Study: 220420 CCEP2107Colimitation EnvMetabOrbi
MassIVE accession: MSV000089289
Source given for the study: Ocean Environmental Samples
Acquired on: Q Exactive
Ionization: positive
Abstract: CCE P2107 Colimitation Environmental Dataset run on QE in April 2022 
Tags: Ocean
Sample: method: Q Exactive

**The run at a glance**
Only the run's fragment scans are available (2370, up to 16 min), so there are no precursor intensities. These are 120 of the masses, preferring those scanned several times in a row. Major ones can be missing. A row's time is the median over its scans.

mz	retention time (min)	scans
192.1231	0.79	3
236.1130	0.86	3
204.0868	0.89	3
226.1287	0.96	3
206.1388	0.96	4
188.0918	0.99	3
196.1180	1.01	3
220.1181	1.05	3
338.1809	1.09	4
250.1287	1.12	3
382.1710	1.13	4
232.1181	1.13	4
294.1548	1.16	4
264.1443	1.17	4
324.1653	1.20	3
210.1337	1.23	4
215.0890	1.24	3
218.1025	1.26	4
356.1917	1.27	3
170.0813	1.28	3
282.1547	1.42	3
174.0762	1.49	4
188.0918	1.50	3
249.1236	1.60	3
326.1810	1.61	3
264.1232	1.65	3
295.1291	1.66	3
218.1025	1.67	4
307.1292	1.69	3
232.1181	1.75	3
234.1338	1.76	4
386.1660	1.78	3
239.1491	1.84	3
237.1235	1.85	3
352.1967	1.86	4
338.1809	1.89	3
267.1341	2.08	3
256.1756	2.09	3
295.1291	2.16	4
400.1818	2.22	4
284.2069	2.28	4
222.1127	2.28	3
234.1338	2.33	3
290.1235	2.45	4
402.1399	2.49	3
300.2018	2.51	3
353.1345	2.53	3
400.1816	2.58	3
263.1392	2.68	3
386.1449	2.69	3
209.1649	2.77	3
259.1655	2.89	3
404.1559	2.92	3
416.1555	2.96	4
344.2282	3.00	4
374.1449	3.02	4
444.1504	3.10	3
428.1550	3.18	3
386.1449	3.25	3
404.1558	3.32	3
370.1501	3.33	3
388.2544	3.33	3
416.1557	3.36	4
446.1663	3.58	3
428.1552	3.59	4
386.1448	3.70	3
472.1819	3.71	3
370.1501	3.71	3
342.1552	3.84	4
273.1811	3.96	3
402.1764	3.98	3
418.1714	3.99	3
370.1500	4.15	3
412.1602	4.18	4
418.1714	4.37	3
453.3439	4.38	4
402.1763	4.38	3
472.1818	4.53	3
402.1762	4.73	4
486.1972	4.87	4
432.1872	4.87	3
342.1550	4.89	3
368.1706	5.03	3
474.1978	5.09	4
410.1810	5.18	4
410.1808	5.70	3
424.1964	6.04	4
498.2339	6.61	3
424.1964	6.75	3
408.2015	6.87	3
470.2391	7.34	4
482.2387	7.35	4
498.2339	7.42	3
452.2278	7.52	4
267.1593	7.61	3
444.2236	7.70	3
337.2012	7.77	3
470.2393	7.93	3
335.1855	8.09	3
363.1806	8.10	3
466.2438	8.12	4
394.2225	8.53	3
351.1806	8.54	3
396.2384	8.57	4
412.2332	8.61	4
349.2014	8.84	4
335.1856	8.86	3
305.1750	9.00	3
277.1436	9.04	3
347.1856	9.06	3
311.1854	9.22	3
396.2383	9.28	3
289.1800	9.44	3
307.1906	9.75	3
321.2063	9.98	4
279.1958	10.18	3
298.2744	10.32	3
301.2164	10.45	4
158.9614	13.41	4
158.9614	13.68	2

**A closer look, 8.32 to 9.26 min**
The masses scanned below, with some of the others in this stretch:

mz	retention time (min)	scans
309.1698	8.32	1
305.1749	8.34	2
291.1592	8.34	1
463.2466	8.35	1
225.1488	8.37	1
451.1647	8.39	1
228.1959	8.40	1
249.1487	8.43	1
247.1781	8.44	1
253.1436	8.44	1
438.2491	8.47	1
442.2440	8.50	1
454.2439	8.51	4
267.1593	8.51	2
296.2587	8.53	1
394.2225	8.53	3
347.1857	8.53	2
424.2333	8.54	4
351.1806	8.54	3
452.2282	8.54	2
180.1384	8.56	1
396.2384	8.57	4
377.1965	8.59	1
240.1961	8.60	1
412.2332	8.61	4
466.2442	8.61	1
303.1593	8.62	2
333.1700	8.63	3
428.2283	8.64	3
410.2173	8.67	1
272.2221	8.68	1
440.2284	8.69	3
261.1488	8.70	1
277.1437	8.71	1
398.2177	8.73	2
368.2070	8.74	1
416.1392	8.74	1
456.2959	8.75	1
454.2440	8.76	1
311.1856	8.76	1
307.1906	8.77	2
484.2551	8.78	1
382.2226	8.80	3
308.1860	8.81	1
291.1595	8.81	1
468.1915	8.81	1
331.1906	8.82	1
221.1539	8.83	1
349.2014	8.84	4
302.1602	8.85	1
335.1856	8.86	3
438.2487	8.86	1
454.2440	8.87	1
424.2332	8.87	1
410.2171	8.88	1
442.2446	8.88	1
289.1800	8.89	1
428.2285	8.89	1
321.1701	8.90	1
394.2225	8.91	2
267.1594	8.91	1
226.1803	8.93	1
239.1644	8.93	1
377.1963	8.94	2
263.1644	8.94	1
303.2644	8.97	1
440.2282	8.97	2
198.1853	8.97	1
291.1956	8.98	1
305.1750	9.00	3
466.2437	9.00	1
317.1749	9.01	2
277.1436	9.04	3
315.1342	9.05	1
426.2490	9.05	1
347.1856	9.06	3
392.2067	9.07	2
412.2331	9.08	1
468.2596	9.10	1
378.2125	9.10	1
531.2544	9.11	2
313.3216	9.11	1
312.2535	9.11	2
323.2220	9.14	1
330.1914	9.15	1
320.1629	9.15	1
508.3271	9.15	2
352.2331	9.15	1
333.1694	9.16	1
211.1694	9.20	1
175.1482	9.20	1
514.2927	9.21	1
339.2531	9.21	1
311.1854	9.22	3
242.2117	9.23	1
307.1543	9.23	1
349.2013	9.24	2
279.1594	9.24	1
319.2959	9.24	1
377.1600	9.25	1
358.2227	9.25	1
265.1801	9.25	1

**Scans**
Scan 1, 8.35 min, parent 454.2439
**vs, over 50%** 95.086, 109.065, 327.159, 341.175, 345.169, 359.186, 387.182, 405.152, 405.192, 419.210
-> C23H36NO8+; most likely C23H32O8 as [M+NH4]+. No structure assigned. Class: Prenol lipids.
Fragment ions: 405.192: C22H29O7+ | 359.186: C21H27O5+ | 345.169: C20H25O5+ | 341.175: C21H25O4+ | 327.159: C20H23O4+ | 109.065: C7H9O+ | 95.086: C7H11+

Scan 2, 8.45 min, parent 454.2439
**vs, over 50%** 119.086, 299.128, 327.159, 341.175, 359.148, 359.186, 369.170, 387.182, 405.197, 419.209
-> C23H36NO8+; most likely C23H32O8 as [M+NH4]+. No structure assigned.
Fragment ions: 387.182: C22H27O6+ | 369.170: C22H25O5+ | 359.186: C21H27O5+ | 341.175: C21H25O4+ | 327.159: C20H23O4+ | 119.086: C9H11+

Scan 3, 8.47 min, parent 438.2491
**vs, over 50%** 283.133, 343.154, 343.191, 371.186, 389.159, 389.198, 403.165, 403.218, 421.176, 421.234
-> C23H36NO7+; most likely C23H32O7 as [M+NH4]+. No structure assigned.
Fragment ions: 371.186: C22H27O5+ | 343.191: C21H27O4+ | 343.154: C20H23O5+

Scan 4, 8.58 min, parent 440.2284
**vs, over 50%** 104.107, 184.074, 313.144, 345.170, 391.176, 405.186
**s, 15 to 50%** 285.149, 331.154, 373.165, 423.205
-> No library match. Candidate ion formulas, none certain: C22H34NO8+, score 0.82. If C22H34NO8+: assigned product ions: 391.176 C21H27O7+, 373.165 C21H25O6+, 345.170 C20H25O5+, 331.154 C19H23O5+, 313.144 C19H21O4+.

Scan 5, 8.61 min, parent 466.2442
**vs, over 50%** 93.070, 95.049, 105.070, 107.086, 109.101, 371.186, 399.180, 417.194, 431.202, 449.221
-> C24H36NO8+; most likely C24H32O8 as [M+NH4]+. No structure assigned.
Fragment ions: 399.180: C23H27O6+ | 371.186: C22H27O5+ | 109.101: C8H13+ | 107.086: C8H11+ | 105.070: C8H9+ | 95.049: C6H7O+ | 93.070: C7H9+

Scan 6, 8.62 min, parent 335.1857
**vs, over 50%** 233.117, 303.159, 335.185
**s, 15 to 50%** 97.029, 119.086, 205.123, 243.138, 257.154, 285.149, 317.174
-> Composition C19H27O5+; not identified further.
Fragment ions: 335.185: precursor | 317.174: C19H25O4+ | 303.159: C18H23O4+ | 285.149: C18H21O3+ | 257.154: C17H21O2+ | 243.138: C16H19O2+ | 233.117: C14H17O3+ | 205.123: C13H17O2+ | 119.086: C9H11+ | 97.029: C5H5O2+

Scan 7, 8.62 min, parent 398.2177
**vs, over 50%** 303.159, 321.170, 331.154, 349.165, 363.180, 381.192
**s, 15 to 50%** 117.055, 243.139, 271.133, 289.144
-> C20H32NO7+; most likely C20H28O7 as [M+NH4]+. No structure assigned.
Fragment ions: 381.192: C20H29O7+ | 363.180: C20H27O6+ | 349.165: C19H25O6+ | 331.154: C19H23O5+ | 321.170: C18H25O5+ | 303.159: C18H23O4+ | 289.144: C17H21O4+ | 271.133: C17H19O3+ | 117.055: C5H9O3+

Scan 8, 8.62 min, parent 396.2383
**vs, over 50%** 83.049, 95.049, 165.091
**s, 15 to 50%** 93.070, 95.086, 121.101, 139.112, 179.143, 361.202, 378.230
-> Composition C21H34NO6+; not identified further.
Fragment ions: 361.202: C21H29O5+ | 179.143: C12H19O+ | 165.091: C10H13O2+ | 139.112: C9H15O+ | 121.101: C9H13+ | 95.086: C7H11+ | 95.049: C6H7O+ | 93.070: C7H9+ | 83.049: C5H7O+

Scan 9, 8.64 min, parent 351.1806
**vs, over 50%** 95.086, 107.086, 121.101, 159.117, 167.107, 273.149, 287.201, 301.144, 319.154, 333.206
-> Composition C19H27O6+; not identified further.
Fragment ions: 319.154: C18H23O5+ | 301.144: C18H21O4+ | 273.149: C17H21O3+ | 167.107: C10H15O2+ | 159.117: C12H15+ | 121.101: C9H13+ | 107.086: C8H11+ | 95.086: C7H11+

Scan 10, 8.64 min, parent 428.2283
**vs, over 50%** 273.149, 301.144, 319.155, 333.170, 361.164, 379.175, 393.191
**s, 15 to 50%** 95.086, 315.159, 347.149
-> C21H34NO8+; most likely C21H30O8 as [M+NH4]+. No structure assigned.
Fragment ions: 393.191: C21H29O7+ | 379.175: C20H27O7+ | 361.164: C20H25O6+ | 347.149: C19H23O6+ | 333.170: C19H25O5+ | 319.155: C18H23O5+ | 315.159: C19H23O4+ | 301.144: C18H21O4+ | 95.086: C7H11+

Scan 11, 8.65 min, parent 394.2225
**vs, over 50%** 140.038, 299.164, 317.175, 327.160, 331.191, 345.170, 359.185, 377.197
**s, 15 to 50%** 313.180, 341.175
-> C21H32NO6+; most likely C21H28O6 as [M+NH4]+. No structure assigned.
Fragment ions: 377.197: C21H29O6+ | 359.185: C21H27O5+ | 345.170: C20H25O5+ | 341.175: C21H25O4+ | 331.191: C20H27O4+ | 327.160: C20H23O4+ | 317.175: C19H25O4+ | 313.180: C20H25O3+ | 299.164: C19H23O3+

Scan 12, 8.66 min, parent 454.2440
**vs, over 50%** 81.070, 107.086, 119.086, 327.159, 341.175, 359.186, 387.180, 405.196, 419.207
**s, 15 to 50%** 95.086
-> C23H36NO8+; most likely C23H32O8 as [M+NH4]+. No structure assigned.
Fragment ions: 419.207: C23H31O7+ | 387.180: C22H27O6+ | 359.186: C21H27O5+ | 341.175: C21H25O4+ | 327.159: C20H23O4+ | 119.086: C9H11+ | 107.086: C8H11+ | 95.086: C7H11+ | 81.070: C6H9+

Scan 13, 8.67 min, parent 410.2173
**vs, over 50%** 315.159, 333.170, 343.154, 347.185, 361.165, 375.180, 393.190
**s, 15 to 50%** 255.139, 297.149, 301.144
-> C21H32NO7+; most likely C21H28O7 as [M+NH4]+. No structure assigned.
Fragment ions: 375.180: C21H27O6+ | 361.165: C20H25O6+ | 347.185: C20H27O5+ | 343.154: C20H23O5+ | 333.170: C19H25O5+ | 315.159: C19H23O4+ | 301.144: C18H21O4+ | 297.149: C19H21O3+

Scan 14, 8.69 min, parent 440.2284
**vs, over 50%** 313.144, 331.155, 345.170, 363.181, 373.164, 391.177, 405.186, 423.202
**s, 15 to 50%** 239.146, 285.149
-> C22H34NO8+; most likely C22H30O8 as [M+NH4]+. No structure assigned.
Fragment ions: 423.202: C22H31O8+ | 391.177: C21H27O7+ | 373.164: C21H25O6+ | 363.181: C20H27O6+ | 345.170: C20H25O5+ | 331.155: C19H23O5+ | 313.144: C19H21O4+

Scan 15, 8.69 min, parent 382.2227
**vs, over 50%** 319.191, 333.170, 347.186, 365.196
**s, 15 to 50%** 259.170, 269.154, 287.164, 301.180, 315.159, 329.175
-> C20H32NO6+; most likely C20H28O6 as [M+NH4]+. No structure assigned.
Fragment ions: 365.196: C20H29O6+ | 347.186: C20H27O5+ | 333.170: C19H25O5+ | 329.175: C20H25O4+ | 319.191: C19H27O4+ | 315.159: C19H23O4+ | 301.180: C19H25O3+ | 287.164: C18H23O3+ | 269.154: C18H21O2+ | 259.170: C17H23O2+

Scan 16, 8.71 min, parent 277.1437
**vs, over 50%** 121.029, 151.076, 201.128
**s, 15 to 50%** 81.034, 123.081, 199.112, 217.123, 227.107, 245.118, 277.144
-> Composition C16H21O4+; not identified further.
Fragment ions: 277.144: precursor | 245.118: C15H17O3+ | 227.107: C15H15O2+ | 217.123: C14H17O2+ | 201.128: C14H17O+ | 199.112: C14H15O+ | 151.076: C9H11O2+ | 123.081: C8H11O+ | 121.029: C7H5O2+ | 81.034: C5H5O+

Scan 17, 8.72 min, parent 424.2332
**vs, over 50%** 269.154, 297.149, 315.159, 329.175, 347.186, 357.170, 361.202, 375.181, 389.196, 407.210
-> C22H34NO7+; most likely C22H30O7 as [M+NH4]+. No structure assigned.
Fragment ions: 389.196: C22H29O6+ | 375.181: C21H27O6+ | 361.202: C21H29O5+ | 357.170: C21H25O5+ | 347.186: C20H27O5+ | 329.175: C20H25O4+ | 315.159: C19H23O4+ | 297.149: C19H21O3+

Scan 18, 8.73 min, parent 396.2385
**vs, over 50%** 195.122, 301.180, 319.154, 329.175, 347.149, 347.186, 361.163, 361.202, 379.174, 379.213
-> C21H34NO6+; most likely C21H30O6 as [M+NH4]+. No structure assigned.
Fragment ions: 379.213: C21H31O6+ | 361.202: C21H29O5+ | 347.186: C20H27O5+ | 329.175: C20H25O4+ | 319.154: C18H23O5+ | 301.180: C19H25O3+

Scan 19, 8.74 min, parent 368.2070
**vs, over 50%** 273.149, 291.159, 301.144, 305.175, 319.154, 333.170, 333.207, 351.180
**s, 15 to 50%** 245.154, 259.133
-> C19H30NO6+; most likely C19H26O6 as [M+NH4]+. No structure assigned.
Fragment ions: 351.180: C19H27O6+ | 333.170: C19H25O5+ | 319.154: C18H23O5+ | 305.175: C18H25O4+ | 301.144: C18H21O4+ | 291.159: C17H23O4+ | 273.149: C17H21O3+ | 259.133: C16H19O3+ | 245.154: C16H21O2+

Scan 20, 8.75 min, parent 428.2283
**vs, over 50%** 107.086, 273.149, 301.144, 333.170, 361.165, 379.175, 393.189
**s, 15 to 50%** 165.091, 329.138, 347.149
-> C21H34NO8+; most likely C21H30O8 as [M+NH4]+. No structure assigned.
Fragment ions: 379.175: C20H27O7+ | 361.165: C20H25O6+ | 347.149: C19H23O6+ | 333.170: C19H25O5+ | 329.138: C19H21O5+ | 301.144: C18H21O4+ | 165.091: C10H13O2+ | 107.086: C8H11+

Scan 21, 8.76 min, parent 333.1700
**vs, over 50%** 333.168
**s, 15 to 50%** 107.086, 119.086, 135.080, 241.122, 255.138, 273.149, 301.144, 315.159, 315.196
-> Composition C19H25O5+; not identified further.
Fragment ions: 333.168: precursor | 315.159: C19H23O4+ | 301.144: C18H21O4+ | 273.149: C17H21O3+ | 255.138: C17H19O2+ | 241.122: C16H17O2+ | 135.080: C9H11O+ | 119.086: C9H11+ | 107.086: C8H11+

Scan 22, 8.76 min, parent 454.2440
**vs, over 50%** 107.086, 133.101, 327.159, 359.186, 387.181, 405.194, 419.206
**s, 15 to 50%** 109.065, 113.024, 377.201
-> C23H36NO8+; most likely C23H32O8 as [M+NH4]+. No structure assigned.
Fragment ions: 419.206: C23H31O7+ | 387.181: C22H27O6+ | 359.186: C21H27O5+ | 327.159: C20H23O4+ | 133.101: C10H13+ | 113.024: C5H5O3+ | 109.065: C7H9O+ | 107.086: C8H11+

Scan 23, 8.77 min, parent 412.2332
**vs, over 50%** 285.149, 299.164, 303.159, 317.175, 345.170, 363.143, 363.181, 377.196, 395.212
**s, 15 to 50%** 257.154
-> C21H34NO7+; most likely C21H30O7 as [M+NH4]+. No structure assigned.
Fragment ions: 377.196: C21H29O6+ | 363.181: C20H27O6+ | 345.170: C20H25O5+ | 317.175: C19H25O4+ | 303.159: C18H23O4+ | 299.164: C19H23O3+ | 285.149: C18H21O3+

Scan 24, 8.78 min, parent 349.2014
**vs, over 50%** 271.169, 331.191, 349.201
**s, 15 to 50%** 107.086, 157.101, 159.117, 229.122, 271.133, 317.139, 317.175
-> Composition C20H29O5+; not identified further.
Fragment ions: 349.201: precursor | 331.191: C20H27O4+ | 317.175: C19H25O4+ | 271.169: C18H23O2+ | 271.133: C17H19O3+ | 229.122: C15H17O2+ | 159.117: C12H15+ | 157.101: C12H13+ | 107.086: C8H11+

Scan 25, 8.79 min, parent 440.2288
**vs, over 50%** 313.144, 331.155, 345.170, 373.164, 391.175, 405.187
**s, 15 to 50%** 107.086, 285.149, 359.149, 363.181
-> C22H34NO8+; most likely C22H30O8 as [M+NH4]+. No structure assigned.
Fragment ions: 391.175: C21H27O7+ | 363.181: C20H27O6+ | 359.149: C20H23O6+ | 345.170: C20H25O5+ | 331.155: C19H23O5+ | 313.144: C19H21O4+ | 107.086: C8H11+

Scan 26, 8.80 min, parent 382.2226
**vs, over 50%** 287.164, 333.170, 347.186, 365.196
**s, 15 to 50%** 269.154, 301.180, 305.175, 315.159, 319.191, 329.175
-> C20H32NO6+; most likely C20H28O6 as [M+NH4]+. No structure assigned.
Fragment ions: 365.196: C20H29O6+ | 347.186: C20H27O5+ | 333.170: C19H25O5+ | 329.175: C20H25O4+ | 319.191: C19H27O4+ | 315.159: C19H23O4+ | 305.175: C18H25O4+ | 301.180: C19H25O3+ | 287.164: C18H23O3+ | 269.154: C18H21O2+

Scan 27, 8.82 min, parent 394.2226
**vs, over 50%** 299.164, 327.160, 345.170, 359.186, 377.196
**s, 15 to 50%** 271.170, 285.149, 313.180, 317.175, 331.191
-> C21H32NO6+; most likely C21H28O6 as [M+NH4]+. No structure assigned.
Fragment ions: 377.196: C21H29O6+ | 359.186: C21H27O5+ | 345.170: C20H25O5+ | 331.191: C20H27O4+ | 327.160: C20H23O4+ | 317.175: C19H25O4+ | 313.180: C20H25O3+ | 299.164: C19H23O3+ | 285.149: C18H21O3+ | 271.170: C18H23O2+

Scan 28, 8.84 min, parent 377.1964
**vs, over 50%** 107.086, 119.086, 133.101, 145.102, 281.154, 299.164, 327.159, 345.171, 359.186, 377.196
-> Elutes with scan 27, and together they fit one molecule, C21H28O6, as [M+NH4]+ there and [M+H]+ here. That would make the ion C21H29O6+.
Fragment ions: 377.196: precursor | 359.186: C21H27O5+ | 345.171: C20H25O5+ | 327.159: C20H23O4+ | 299.164: C19H23O3+ | 281.154: C19H21O2+ | 145.102: C11H13+ | 133.101: C10H13+ | 119.086: C9H11+ | 107.086: C8H11+

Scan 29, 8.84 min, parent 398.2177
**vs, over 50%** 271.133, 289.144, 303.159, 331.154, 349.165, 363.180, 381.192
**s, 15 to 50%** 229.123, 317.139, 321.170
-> C20H32NO7+; most likely C20H28O7 as [M+NH4]+. No structure assigned.
Fragment ions: 381.192: C20H29O7+ | 363.180: C20H27O6+ | 349.165: C19H25O6+ | 331.154: C19H23O5+ | 321.170: C18H25O5+ | 317.139: C18H21O5+ | 303.159: C18H23O4+ | 289.144: C17H21O4+ | 271.133: C17H19O3+

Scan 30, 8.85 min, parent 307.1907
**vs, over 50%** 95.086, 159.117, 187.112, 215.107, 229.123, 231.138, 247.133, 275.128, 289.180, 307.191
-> Composition C18H27O4+; not identified further.
Fragment ions: 307.191: precursor | 289.180: C18H25O3+ | 247.133: C15H19O3+ | 231.138: C15H19O2+ | 229.123: C15H17O2+ | 187.112: C13H15O+ | 159.117: C12H15+ | 95.086: C7H11+

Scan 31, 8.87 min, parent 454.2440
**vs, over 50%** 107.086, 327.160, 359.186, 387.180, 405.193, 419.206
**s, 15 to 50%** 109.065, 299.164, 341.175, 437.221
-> C23H36NO8+; most likely C23H32O8 as [M+NH4]+. No structure assigned. A better scan would help confirm this.
Fragment ions: 419.206: C23H31O7+ | 387.180: C22H27O6+ | 359.186: C21H27O5+ | 341.175: C21H25O4+ | 327.160: C20H23O4+ | 109.065: C7H9O+ | 107.086: C8H11+

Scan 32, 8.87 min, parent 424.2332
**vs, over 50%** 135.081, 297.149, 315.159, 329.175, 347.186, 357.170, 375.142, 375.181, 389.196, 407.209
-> C22H34NO7+; most likely C22H30O7 as [M+NH4]+. No structure assigned. A better scan would help confirm this.
Fragment ions: 389.196: C22H29O6+ | 375.181: C21H27O6+ | 357.170: C21H25O5+ | 347.186: C20H27O5+ | 329.175: C20H25O4+ | 315.159: C19H23O4+ | 297.149: C19H21O3+ | 135.081: C9H11O+

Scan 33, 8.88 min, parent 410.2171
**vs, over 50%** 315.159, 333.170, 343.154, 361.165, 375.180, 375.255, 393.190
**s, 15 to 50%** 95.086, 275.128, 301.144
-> C21H32NO7+; most likely C21H28O7 as [M+NH4]+. No structure assigned.
Fragment ions: 361.165: C20H25O6+ | 343.154: C20H23O5+ | 333.170: C19H25O5+ | 315.159: C19H23O4+ | 301.144: C18H21O4+ | 275.128: C16H19O4+ | 95.086: C7H11+

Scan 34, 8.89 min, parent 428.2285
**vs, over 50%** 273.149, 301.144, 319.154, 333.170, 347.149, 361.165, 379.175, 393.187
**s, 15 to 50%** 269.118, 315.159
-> C21H34NO8+; most likely C21H30O8 as [M+NH4]+. No structure assigned.
Fragment ions: 379.175: C20H27O7+ | 361.165: C20H25O6+ | 347.149: C19H23O6+ | 333.170: C19H25O5+ | 319.154: C18H23O5+ | 315.159: C19H23O4+ | 301.144: C18H21O4+

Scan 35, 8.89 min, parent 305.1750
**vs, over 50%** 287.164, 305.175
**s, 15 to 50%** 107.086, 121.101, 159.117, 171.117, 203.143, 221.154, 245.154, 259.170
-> Composition C18H25O4+; not identified further.
Fragment ions: 305.175: precursor | 287.164: C18H23O3+ | 259.170: C17H23O2+ | 245.154: C16H21O2+ | 221.154: C14H21O2+ | 203.143: C14H19O+ | 171.117: C13H15+ | 159.117: C12H15+ | 121.101: C9H13+ | 107.086: C8H11+

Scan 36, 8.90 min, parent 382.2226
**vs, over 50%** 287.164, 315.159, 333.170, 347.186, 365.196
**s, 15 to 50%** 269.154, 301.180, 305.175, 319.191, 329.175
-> C20H32NO6+; most likely C20H28O6 as [M+NH4]+. No structure assigned.
Fragment ions: 365.196: C20H29O6+ | 347.186: C20H27O5+ | 333.170: C19H25O5+ | 329.175: C20H25O4+ | 319.191: C19H27O4+ | 315.159: C19H23O4+ | 305.175: C18H25O4+ | 301.180: C19H25O3+ | 287.164: C18H23O3+ | 269.154: C18H21O2+

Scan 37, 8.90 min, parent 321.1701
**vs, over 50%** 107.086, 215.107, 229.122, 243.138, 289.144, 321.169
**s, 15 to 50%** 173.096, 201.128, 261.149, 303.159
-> Composition C18H25O5+; not identified further.
Fragment ions: 321.169: precursor | 303.159: C18H23O4+ | 289.144: C17H21O4+ | 261.149: C16H21O3+ | 243.138: C16H19O2+ | 229.122: C15H17O2+ | 215.107: C14H15O2+ | 201.128: C14H17O+ | 173.096: C12H13O+ | 107.086: C8H11+

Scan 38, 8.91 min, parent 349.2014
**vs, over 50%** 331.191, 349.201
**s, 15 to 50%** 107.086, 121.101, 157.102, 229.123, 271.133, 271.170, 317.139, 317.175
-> Composition C20H29O5+; not identified further.
Fragment ions: 349.201: precursor | 331.191: C20H27O4+ | 317.175: C19H25O4+ | 271.170: C18H23O2+ | 271.133: C17H19O3+ | 229.123: C15H17O2+ | 157.102: C12H13+ | 121.101: C9H13+ | 107.086: C8H11+

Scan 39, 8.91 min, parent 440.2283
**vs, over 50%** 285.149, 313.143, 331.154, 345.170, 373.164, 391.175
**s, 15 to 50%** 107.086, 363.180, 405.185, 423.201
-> C22H34NO8+; most likely C22H30O8 as [M+NH4]+. No structure assigned.
Fragment ions: 423.201: C22H31O8+ | 391.175: C21H27O7+ | 373.164: C21H25O6+ | 363.180: C20H27O6+ | 345.170: C20H25O5+ | 331.154: C19H23O5+ | 313.143: C19H21O4+ | 107.086: C8H11+

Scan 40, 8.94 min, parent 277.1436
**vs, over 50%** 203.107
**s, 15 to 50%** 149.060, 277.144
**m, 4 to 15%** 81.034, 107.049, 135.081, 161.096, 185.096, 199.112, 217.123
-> Composition C16H21O4+; not identified further.
Fragment ions: 277.144: precursor | 217.123: C14H17O2+ | 203.107: C13H15O2+ | 199.112: C14H15O+ | 185.096: C13H13O+ | 161.096: C11H13O+ | 149.060: C9H9O2+ | 135.081: C9H11O+ | 107.049: C7H7O+ | 81.034: C5H5O+

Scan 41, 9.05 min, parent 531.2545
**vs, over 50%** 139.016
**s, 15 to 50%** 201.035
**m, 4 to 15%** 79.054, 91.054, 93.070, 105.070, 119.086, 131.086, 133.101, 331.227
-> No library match. Candidate ion formulas, none certain: C26H44O7PS+, score 0.10. Small ions: 133.101 C10H13+, 131.086 C10H11+, 119.086 C9H11+, 105.070 C8H9+, 93.070 C7H9+, 91.054 C7H7+, 79.054 C6H7+.

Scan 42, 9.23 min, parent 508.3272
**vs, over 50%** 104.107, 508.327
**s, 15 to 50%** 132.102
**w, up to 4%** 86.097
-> [M+H]+ of C28H45NO7; probably CCC=CCC=CCC=CCC=CCC=CCC(=O)OCC(O)COC(OCC[N+](C)(C)C)C(=O)[O-] or a near isomer.
Fragment ions: 508.327: precursor | 132.102: C6H14NO2+ | 104.107: C5H14NO+

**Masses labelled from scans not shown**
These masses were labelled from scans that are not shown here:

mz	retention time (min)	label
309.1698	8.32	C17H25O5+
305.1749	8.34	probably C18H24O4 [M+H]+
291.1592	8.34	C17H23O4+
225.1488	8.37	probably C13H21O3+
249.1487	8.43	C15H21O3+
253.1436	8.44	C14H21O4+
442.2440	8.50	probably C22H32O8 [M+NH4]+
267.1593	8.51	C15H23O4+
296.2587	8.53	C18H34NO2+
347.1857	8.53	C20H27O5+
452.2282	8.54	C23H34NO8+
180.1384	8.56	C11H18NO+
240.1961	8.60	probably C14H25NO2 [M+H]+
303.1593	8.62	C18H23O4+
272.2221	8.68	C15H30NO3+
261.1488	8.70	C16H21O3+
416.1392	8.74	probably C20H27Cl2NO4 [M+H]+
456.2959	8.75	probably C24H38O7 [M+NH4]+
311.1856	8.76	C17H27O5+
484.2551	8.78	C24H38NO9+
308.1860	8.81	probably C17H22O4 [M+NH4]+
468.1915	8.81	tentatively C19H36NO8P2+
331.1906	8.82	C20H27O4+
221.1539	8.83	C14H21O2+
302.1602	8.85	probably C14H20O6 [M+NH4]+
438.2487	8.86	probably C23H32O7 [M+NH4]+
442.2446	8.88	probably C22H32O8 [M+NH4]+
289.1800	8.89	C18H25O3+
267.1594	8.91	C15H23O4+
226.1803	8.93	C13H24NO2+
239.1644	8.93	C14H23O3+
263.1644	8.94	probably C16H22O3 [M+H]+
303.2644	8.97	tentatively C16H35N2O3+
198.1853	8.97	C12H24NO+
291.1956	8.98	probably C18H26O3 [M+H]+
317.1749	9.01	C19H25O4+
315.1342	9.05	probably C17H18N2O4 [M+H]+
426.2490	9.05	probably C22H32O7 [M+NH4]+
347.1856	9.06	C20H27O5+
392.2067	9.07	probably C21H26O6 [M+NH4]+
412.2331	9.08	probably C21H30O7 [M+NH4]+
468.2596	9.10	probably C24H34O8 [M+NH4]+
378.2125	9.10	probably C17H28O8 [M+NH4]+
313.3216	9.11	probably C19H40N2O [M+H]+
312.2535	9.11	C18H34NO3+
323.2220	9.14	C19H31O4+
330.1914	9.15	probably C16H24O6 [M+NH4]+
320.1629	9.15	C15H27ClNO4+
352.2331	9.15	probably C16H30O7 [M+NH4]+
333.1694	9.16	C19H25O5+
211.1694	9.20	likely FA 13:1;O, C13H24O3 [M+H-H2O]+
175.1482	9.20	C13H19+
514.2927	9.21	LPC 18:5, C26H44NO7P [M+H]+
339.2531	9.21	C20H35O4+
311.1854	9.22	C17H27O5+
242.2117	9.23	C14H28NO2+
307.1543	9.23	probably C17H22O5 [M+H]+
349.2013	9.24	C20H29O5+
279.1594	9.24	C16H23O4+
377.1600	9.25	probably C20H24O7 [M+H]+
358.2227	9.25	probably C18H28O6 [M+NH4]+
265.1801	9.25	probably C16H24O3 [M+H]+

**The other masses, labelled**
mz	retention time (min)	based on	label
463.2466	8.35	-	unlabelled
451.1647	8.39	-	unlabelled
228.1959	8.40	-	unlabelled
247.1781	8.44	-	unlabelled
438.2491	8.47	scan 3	probably C23H32O7 [M+NH4]+
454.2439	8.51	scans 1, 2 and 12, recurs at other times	probably C23H32O8 [M+NH4]+ (perhaps background, or a peak's tail)
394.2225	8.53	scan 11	probably C21H28O6 [M+NH4]+
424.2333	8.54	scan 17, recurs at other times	probably C22H30O7 [M+NH4]+ (perhaps background, or a peak's tail)
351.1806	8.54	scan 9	C19H27O6+
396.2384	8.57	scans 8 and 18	probably C21H30O6 [M+NH4]+
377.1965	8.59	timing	probably [M+H-H2O]+ of the molecule that gives 412.2332 (C21H30O7)
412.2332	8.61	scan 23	probably C21H30O7 [M+NH4]+
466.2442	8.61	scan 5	probably C24H32O8 [M+NH4]+
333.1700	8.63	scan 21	C19H25O5+
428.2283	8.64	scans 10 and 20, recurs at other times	probably C21H30O8 [M+NH4]+ (perhaps background, or a peak's tail)
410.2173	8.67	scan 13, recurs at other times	probably C21H28O7 [M+NH4]+ (perhaps background, or a peak's tail)
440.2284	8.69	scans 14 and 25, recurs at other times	probably C22H30O8 [M+NH4]+ (perhaps background, or a peak's tail)
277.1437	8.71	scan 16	C16H21O4+
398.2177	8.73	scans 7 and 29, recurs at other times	probably C20H28O7 [M+NH4]+ (perhaps background, or a peak's tail)
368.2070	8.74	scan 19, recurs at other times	probably C19H26O6 [M+NH4]+ (perhaps background, or a peak's tail)
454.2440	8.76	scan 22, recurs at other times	probably C23H32O8 [M+NH4]+ (perhaps background, or a peak's tail)
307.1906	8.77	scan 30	C18H27O4+
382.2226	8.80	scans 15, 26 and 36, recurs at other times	probably C20H28O6 [M+NH4]+ (perhaps background, or a peak's tail)
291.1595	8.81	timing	probably [M+H]+ of the molecule that gives 308.1860 (C17H22O4)
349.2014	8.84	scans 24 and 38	C20H29O5+
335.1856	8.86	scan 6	C19H27O5+
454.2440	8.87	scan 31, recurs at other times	probably C23H32O8 [M+NH4]+ (perhaps background, or a peak's tail)
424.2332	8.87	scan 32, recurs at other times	probably C22H30O7 [M+NH4]+ (perhaps background, or a peak's tail)
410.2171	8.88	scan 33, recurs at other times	probably C21H28O7 [M+NH4]+ (perhaps background, or a peak's tail)
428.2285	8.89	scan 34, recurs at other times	probably C21H30O8 [M+NH4]+ (perhaps background, or a peak's tail)
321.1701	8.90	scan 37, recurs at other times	C18H25O5+ (perhaps background, or a peak's tail)
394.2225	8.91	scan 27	probably C21H28O6 [M+NH4]+
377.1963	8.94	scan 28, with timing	probably [M+H]+ of the molecule that gives 394.2225 (C21H28O6)
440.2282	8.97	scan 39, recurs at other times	probably C22H30O8 [M+NH4]+ (perhaps background, or a peak's tail)
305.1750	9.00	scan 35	C18H25O4+
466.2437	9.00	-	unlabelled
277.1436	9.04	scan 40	C16H21O4+
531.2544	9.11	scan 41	unlabelled
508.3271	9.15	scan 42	likely CCC=CCC=CCC=CCC=CCC=CCC(=O)OCC(O)COC(OCC[N+](C)(C)C)C(=O)[O-] or an isomer, C28H45NO7 [M+H]+
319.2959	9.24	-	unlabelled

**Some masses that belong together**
- At 8.61 min, 2 masses probably come from one molecule, C21H30O7: 412.2332 [M+NH4]+ and 377.1965 [M+H-H2O]+.
- At 8.81 min, 2 masses probably come from one molecule, C17H22O4: 308.1860 [M+NH4]+ and 291.1595 [M+H]+.
- At 8.91 min, 2 masses probably come from one molecule, C21H28O6: 394.2225 [M+NH4]+ and 377.1963 [M+H]+.